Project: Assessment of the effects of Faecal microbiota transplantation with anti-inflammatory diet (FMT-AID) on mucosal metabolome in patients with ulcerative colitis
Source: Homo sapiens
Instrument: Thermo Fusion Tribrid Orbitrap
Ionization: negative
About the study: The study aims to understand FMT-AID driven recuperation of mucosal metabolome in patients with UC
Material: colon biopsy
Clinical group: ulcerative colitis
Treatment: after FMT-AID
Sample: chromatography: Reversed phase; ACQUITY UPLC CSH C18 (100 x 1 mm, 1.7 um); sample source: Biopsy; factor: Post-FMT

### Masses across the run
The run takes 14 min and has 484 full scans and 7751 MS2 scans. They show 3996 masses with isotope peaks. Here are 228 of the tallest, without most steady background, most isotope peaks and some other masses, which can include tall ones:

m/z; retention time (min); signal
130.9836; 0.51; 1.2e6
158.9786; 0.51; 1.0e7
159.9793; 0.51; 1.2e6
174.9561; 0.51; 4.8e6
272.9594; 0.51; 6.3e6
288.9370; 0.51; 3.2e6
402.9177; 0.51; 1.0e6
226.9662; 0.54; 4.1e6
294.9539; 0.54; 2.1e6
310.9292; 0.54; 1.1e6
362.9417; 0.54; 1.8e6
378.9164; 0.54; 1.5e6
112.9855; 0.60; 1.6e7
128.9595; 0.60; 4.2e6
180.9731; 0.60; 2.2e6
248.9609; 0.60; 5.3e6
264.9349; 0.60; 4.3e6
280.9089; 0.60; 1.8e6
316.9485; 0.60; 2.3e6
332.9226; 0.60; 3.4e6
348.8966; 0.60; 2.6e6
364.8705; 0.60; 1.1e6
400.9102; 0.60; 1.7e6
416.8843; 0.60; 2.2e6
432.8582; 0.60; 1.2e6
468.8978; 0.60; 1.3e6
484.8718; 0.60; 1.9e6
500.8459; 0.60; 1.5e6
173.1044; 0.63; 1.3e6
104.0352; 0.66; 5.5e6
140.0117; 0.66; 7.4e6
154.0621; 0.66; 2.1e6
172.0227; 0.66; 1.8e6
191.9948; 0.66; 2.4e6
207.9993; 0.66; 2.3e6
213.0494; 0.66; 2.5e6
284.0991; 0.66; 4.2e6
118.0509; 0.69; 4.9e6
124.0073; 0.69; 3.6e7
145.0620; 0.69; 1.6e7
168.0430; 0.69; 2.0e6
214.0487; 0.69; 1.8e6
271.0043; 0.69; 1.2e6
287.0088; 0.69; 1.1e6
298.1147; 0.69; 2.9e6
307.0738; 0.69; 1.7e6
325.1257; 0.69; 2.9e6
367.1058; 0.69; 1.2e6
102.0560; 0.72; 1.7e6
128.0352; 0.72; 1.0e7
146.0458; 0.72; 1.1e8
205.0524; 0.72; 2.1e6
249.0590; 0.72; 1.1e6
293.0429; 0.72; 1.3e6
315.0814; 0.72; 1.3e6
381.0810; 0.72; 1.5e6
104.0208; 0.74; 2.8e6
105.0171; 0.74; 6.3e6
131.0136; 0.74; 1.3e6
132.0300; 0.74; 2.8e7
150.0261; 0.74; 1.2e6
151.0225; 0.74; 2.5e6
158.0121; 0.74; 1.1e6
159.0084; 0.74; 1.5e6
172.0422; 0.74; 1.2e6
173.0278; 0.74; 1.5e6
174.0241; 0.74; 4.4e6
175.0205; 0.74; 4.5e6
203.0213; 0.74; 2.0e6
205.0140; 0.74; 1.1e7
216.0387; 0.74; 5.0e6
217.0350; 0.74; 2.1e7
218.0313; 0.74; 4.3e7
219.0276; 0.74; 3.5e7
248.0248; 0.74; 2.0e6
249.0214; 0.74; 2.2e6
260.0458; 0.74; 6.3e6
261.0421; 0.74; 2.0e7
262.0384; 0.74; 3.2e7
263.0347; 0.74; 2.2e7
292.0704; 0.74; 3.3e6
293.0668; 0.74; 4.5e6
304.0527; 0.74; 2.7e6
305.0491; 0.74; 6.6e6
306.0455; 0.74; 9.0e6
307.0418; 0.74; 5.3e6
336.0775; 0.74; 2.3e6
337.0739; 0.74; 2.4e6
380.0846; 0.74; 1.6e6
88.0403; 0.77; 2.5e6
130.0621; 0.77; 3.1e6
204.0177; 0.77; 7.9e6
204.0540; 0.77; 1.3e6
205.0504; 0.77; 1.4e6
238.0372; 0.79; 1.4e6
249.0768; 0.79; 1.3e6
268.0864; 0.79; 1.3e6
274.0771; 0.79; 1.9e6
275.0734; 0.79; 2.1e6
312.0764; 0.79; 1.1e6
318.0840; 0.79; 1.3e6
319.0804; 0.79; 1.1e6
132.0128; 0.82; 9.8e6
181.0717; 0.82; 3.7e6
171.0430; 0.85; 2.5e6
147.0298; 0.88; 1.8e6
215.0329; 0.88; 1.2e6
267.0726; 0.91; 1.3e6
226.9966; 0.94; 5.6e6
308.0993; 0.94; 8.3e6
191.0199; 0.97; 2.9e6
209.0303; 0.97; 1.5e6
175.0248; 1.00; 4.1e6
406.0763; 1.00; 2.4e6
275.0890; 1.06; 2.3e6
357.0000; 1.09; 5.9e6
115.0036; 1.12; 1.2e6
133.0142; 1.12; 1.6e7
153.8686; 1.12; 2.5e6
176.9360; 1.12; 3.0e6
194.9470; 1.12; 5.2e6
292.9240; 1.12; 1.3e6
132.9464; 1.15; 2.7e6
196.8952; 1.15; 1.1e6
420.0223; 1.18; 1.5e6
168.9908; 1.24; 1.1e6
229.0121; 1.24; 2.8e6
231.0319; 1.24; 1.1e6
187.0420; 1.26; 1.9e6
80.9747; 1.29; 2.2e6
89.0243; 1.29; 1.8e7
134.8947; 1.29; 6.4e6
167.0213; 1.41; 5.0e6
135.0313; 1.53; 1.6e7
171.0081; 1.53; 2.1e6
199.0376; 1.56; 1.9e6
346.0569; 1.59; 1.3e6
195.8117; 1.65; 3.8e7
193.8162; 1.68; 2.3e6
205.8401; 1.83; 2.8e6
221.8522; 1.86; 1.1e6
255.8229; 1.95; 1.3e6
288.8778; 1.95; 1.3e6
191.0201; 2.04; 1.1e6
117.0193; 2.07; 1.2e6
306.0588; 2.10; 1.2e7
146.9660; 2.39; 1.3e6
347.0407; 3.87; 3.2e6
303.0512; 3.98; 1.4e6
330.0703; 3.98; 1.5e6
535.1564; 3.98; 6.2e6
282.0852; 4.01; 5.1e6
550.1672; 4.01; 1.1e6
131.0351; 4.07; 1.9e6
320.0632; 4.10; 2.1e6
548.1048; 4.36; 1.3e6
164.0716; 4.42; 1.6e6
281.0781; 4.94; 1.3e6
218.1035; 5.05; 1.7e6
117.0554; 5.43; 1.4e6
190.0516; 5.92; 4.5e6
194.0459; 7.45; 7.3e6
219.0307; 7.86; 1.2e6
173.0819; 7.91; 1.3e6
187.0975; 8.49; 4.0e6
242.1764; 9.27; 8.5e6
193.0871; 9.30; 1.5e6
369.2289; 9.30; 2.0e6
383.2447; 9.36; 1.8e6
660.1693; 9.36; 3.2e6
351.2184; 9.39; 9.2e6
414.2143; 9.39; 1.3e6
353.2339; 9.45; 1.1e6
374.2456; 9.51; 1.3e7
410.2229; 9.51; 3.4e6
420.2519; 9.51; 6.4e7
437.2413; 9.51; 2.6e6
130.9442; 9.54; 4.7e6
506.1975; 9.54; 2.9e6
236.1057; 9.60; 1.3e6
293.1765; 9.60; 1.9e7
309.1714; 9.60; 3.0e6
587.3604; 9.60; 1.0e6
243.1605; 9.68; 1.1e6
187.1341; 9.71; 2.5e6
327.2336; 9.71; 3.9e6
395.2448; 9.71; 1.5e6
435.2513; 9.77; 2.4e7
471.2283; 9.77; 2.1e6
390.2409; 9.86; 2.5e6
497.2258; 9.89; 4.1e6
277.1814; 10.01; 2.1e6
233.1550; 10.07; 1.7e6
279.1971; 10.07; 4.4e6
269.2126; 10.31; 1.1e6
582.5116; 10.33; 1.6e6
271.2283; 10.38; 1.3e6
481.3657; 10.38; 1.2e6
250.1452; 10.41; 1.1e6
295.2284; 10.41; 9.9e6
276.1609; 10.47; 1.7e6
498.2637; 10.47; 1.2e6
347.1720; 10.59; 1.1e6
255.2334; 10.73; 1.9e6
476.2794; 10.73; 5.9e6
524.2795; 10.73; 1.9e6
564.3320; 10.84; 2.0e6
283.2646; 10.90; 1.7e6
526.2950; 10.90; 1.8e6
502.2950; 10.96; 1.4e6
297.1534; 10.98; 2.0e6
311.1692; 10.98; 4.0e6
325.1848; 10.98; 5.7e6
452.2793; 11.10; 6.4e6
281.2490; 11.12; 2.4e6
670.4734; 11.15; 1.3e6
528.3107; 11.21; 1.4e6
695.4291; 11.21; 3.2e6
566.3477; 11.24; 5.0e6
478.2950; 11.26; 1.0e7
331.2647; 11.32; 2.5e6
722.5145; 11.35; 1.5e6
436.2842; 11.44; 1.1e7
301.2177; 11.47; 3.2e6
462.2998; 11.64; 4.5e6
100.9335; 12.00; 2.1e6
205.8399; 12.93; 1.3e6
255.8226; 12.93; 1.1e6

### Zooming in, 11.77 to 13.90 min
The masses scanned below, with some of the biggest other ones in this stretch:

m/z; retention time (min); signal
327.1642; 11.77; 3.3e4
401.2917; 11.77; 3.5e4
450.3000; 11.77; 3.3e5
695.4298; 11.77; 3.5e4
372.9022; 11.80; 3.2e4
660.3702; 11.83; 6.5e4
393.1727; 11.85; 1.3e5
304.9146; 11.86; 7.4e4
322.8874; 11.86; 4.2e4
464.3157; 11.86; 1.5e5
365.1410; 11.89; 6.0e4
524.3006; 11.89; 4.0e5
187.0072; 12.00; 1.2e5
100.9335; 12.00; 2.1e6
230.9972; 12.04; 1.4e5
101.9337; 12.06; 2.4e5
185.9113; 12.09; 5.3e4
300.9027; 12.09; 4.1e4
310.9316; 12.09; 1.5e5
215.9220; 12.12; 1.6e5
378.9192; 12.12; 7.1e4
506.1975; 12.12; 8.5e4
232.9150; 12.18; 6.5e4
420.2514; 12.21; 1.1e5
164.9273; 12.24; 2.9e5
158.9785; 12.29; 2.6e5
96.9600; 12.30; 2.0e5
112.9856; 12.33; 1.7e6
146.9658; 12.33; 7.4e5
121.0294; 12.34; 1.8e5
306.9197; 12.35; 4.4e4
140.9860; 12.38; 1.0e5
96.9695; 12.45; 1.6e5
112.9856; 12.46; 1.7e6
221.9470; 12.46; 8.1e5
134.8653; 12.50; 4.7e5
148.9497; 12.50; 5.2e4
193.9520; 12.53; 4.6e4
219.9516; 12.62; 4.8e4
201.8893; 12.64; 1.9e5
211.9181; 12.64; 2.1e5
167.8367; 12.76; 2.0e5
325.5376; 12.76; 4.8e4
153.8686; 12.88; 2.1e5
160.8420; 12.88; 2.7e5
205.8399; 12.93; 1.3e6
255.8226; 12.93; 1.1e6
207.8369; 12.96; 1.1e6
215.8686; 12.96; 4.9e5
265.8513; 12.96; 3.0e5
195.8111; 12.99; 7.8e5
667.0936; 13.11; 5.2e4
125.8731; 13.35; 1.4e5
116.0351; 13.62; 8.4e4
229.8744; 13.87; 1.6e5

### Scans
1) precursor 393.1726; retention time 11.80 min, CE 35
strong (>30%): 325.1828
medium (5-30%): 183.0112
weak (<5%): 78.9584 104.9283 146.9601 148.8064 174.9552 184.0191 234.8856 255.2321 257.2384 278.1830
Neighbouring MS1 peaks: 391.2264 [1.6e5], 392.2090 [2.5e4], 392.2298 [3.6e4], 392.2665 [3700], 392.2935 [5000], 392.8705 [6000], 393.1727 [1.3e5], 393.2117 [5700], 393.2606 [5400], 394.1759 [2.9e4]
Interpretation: C19H30NaO5S-; most likely C18H30O3S as [M-H+HCOONa]-. No structure assigned. (p = 0.81). Likely class: Benzene and substituted derivatives. Another ion of the same compound would help confirm this.
Peaks: 325.1828 C18H29O3S- (loss of CHNaO2) | 183.0112 C8H7O3S-

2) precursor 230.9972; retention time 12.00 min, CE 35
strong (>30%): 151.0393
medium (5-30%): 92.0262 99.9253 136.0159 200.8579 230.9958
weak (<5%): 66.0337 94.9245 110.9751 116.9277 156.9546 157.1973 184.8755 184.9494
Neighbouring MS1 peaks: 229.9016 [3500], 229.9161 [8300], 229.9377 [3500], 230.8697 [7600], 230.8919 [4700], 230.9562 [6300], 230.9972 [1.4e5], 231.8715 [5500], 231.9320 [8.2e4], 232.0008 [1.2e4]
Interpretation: C8H7O6S-; most likely C8H8O6S as [M-H]-. No structure assigned. This scan alone may not settle the call. (p = 0.92).
Chance of each structure for C8H8O6S [M-H]-: methyl-4-hydroxybenzoate O-sulfate, COC(=O)c1ccc(OS(=O)(=O)O)cc1: 0.25 | Vanillin-4-sulfate, COc1cc(C=O)ccc1OS(=O)(=O)O: 0.04 | COC(=O)c1cccc(OS(=O)(=O)O)c1 (in silico): 0.03 | other: 0.68
Peaks: 230.9958 C8H7O6S- (precursor) | 151.0393 C8H7O3- (loss of SO3) | 136.0159 C7H4O3-• | 92.0262 C6H4O-•

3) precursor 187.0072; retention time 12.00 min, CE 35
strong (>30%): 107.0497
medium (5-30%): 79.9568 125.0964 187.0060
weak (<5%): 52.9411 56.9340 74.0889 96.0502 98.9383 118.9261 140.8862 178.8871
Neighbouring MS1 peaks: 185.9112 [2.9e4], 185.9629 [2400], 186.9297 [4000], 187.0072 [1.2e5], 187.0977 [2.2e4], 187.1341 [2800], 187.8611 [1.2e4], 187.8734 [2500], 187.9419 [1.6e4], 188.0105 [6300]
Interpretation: Neutral losses: SO3 to 107.0497. Ranked ion formulas (unconfirmed): C7H7O4S- 0.90. The first would be C7H8O4S as [M-H]-. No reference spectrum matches.

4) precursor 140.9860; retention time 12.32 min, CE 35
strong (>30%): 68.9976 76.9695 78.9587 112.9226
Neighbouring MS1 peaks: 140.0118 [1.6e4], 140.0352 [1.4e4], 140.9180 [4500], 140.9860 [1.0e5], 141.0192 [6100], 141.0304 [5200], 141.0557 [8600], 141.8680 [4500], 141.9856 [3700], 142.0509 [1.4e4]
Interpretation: Reads as inorganic or metal-containing ion. (p = 0.65)

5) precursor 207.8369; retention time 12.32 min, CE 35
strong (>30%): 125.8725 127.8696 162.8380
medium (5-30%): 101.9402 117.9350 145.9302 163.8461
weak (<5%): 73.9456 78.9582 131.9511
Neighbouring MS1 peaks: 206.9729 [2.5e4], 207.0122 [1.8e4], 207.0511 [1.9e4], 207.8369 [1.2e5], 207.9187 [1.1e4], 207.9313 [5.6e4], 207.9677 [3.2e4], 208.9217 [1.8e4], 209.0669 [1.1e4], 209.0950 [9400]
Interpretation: Reads as inorganic or metal-containing ion. (p = 0.80)

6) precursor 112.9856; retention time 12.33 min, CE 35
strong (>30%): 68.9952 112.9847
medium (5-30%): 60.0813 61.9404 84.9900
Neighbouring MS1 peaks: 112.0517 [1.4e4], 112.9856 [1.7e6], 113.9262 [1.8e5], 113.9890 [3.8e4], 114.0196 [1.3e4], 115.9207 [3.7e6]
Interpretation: C2F3O2-; most likely C2HF3O2 as [M-H]-. No structure assigned. (p = 0.98). Likely class: Carboxylic acids and derivatives.
Chance of each structure for C2HF3O2 [M-H]-: Trifluoroacetic acid, O=C(O)C(F)(F)F: 0.41 | 2,2-difluoro-2-hydroxyacetyl fluoride, O=C(F)C(O)(F)F: 0.21 | other: 0.38
Peaks: 112.9847 C2F3O2- (precursor) | 84.9900 CF3O- (loss of CO) | 68.9952 CF3- (loss of CO2)

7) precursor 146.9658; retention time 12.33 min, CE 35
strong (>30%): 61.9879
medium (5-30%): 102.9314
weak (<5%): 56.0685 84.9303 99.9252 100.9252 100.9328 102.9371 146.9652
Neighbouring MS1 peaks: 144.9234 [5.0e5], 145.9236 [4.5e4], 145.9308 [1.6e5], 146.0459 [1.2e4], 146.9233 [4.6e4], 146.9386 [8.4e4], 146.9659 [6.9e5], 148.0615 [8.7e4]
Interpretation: Reads as inorganic or metal-containing ion. This scan alone may not settle the call. (p = 0.78)

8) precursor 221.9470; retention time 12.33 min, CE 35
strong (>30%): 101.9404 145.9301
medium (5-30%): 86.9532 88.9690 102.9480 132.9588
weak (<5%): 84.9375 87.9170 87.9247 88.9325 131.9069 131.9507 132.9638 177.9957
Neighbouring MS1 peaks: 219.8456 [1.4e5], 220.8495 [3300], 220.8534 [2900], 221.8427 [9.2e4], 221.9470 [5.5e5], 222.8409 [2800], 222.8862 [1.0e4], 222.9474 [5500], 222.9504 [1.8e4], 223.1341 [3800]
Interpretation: Reads as inorganic or metal-containing ion. (p = 0.80)

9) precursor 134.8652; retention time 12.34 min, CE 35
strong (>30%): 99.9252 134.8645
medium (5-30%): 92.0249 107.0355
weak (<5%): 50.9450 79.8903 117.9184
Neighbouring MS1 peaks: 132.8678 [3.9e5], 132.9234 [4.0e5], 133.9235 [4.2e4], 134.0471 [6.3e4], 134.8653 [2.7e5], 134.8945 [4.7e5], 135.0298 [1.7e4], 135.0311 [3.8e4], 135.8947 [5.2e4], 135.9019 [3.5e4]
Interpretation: Reads as inorganic or metal-containing ion. (p = 0.80) The spectrum may be mixed.

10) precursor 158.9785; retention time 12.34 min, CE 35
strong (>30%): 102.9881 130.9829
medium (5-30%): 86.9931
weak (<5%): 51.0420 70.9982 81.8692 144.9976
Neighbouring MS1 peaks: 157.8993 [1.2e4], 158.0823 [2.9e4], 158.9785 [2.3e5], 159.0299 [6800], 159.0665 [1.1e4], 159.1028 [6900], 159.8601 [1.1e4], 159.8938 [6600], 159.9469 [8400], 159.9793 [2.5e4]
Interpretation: Reads as magnesium adduct ion (MgC3H3O6-). (p = 0.86)

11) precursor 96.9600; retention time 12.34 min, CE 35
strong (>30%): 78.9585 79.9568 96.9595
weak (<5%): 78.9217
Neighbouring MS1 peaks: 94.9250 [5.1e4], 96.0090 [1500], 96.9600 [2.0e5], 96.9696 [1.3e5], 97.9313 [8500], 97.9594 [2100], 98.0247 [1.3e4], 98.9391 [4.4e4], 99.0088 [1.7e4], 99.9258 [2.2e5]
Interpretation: Composition HO4S-; not identified further. May be an in-source fragment.

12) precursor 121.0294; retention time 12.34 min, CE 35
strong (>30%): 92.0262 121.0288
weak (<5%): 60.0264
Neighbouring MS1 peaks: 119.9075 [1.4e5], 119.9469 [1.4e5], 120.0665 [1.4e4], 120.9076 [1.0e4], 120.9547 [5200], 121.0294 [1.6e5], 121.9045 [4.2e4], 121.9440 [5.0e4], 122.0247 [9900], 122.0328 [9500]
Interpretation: Tentatively 4-hydroxybenzaldehyde, O=Cc1ccc(O)cc1 (C7H6O2, [M-H]-). (p = 0.60). Likely class: Organooxygen compounds. This scan alone may not settle the call.
Chance of each structure for C7H6O2 [M-H]-: 4-hydroxybenzaldehyde, O=Cc1ccc(O)cc1: 0.60 | 3-Hydroxybenzaldehyde, O=Cc1cccc(O)c1: 0.16 | 3-(hydroxymethylidene)cyclopenta-1,4-diene-1-carbaldehyde, O=CC1=CC(=CO)C=C1: 0.03 | other: 0.21
Peaks: 121.0288 C7H5O2- (precursor) | 92.0262 C6H4O-•

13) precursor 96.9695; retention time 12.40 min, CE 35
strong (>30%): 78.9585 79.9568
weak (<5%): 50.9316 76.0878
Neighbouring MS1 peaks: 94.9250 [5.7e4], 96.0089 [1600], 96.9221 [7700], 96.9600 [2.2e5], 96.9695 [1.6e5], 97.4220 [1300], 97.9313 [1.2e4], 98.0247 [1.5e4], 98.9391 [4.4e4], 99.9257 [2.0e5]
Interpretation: Composition H2O4P-; not identified further. May be an in-source fragment. (p = 0.96).
Peaks: 78.9585 O3P- (loss of H2O)

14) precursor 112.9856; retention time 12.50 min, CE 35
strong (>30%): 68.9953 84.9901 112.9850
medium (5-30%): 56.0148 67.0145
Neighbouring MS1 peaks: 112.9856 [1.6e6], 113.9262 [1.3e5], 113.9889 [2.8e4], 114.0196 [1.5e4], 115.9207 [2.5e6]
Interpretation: C2F3O2-; most likely C2HF3O2 as [M-H]-. No structure assigned. (p = 0.98). Likely class: Carboxylic acids and derivatives.
Chance of each structure for C2HF3O2 [M-H]-: Trifluoroacetic acid, O=C(O)C(F)(F)F: 0.42 | 2,2-difluoro-2-hydroxyacetyl fluoride, O=C(F)C(O)(F)F: 0.18 | other: 0.40
Peaks: 112.9850 C2F3O2- (precursor) | 84.9901 CF3O- (loss of CO) | 68.9953 CF3- (loss of CO2)

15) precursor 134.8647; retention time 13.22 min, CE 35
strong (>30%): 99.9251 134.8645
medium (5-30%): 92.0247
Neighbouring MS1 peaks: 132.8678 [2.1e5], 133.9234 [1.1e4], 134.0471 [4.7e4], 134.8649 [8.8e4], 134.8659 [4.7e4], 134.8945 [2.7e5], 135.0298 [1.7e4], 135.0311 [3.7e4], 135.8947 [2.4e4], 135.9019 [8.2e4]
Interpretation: Reads as inorganic or metal-containing ion. This scan alone may not settle the call. (p = 0.70) The spectrum may be mixed.

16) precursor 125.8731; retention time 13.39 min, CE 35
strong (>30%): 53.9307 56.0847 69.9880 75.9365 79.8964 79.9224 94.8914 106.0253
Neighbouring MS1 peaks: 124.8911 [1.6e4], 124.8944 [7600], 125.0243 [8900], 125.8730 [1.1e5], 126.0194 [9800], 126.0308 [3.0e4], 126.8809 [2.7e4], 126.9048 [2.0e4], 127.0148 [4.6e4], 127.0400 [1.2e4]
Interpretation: Reads as inorganic or metal-containing ion. (p = 0.65)

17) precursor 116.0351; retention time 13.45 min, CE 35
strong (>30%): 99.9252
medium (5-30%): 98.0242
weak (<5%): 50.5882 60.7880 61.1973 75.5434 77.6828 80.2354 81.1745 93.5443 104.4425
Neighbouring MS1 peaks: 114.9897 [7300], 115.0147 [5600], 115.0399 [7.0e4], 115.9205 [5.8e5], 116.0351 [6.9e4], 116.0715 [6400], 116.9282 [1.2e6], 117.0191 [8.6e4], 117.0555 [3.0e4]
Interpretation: C4H6NO3-; most likely C4H7NO3 as [M-H]-. No structure assigned. Some main peaks are unassigned, so the spectrum may be mixed. The spectrum may be mixed.

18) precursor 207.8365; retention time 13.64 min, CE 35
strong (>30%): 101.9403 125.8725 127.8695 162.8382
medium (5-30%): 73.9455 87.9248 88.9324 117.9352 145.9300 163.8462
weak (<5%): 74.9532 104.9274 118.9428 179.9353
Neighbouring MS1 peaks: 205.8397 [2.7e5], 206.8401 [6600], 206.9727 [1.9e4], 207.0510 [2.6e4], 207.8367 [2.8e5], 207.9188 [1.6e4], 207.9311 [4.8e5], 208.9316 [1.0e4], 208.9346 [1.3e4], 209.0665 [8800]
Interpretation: Reads as inorganic or metal-containing ion. (p = 0.80) The spectrum may be mixed.

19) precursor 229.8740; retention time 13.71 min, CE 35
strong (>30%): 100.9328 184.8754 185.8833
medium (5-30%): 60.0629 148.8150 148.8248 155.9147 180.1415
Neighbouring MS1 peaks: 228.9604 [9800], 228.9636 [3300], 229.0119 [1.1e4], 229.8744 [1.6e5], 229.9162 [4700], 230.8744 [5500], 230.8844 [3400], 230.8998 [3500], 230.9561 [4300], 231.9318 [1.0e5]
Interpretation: Reads as inorganic or metal-containing ion. This scan alone may not settle the call. (p = 0.78)

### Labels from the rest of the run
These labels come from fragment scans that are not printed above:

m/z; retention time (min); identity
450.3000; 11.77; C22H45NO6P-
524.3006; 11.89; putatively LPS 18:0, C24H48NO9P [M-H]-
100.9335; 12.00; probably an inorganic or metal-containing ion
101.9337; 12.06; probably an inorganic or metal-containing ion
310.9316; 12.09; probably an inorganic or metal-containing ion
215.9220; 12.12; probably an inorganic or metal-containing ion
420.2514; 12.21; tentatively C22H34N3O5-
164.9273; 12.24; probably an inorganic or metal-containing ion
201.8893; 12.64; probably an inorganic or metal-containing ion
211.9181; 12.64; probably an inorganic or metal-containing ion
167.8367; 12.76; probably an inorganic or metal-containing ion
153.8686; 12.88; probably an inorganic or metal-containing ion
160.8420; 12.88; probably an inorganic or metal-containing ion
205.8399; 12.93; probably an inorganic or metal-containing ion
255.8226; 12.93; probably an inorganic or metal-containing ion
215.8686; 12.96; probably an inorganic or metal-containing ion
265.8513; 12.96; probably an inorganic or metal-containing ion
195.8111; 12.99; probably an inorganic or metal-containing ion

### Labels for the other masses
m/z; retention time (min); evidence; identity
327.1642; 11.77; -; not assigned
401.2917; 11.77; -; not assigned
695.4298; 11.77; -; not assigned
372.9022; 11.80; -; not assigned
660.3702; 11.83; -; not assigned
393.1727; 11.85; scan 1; probably C18H30O3S [M-H+HCOONa]-
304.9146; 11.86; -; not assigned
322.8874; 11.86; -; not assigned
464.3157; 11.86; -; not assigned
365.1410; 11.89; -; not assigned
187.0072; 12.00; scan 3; not assigned
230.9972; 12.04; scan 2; probably C8H8O6S [M-H]-
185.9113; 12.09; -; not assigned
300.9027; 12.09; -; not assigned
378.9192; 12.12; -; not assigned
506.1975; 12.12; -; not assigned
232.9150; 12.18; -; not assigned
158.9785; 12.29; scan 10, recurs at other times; probably a magnesium adduct ion (perhaps background, or a peak's tail)
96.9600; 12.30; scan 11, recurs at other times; probably HO4S- (perhaps background, or a peak's tail)
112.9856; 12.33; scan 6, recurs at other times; probably C2HF3O2 [M-H]- (perhaps background, or a peak's tail)
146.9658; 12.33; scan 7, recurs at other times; probably an inorganic or metal-containing ion (perhaps background, or a peak's tail)
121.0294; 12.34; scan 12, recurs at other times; tentatively 4-hydroxybenzaldehyde, C7H6O2 [M-H]- (perhaps background, or a peak's tail)
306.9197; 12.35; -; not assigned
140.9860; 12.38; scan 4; probably an inorganic or metal-containing ion
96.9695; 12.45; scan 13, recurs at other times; probably H2O4P- (perhaps background, or a peak's tail)
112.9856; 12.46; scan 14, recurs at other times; probably C2HF3O2 [M-H]- (perhaps background, or a peak's tail)
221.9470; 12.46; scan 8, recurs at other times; probably an inorganic or metal-containing ion (perhaps background, or a peak's tail)
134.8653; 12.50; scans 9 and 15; probably an inorganic or metal-containing ion
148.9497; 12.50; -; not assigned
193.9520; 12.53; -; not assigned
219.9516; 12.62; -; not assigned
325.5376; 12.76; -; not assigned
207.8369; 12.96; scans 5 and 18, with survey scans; probably an isotope peak of 205.8399
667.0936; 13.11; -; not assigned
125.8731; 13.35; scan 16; probably an inorganic or metal-containing ion
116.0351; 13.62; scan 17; probably C4H7NO3 [M-H]- (the spectrum may be mixed)
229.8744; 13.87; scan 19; probably an inorganic or metal-containing ion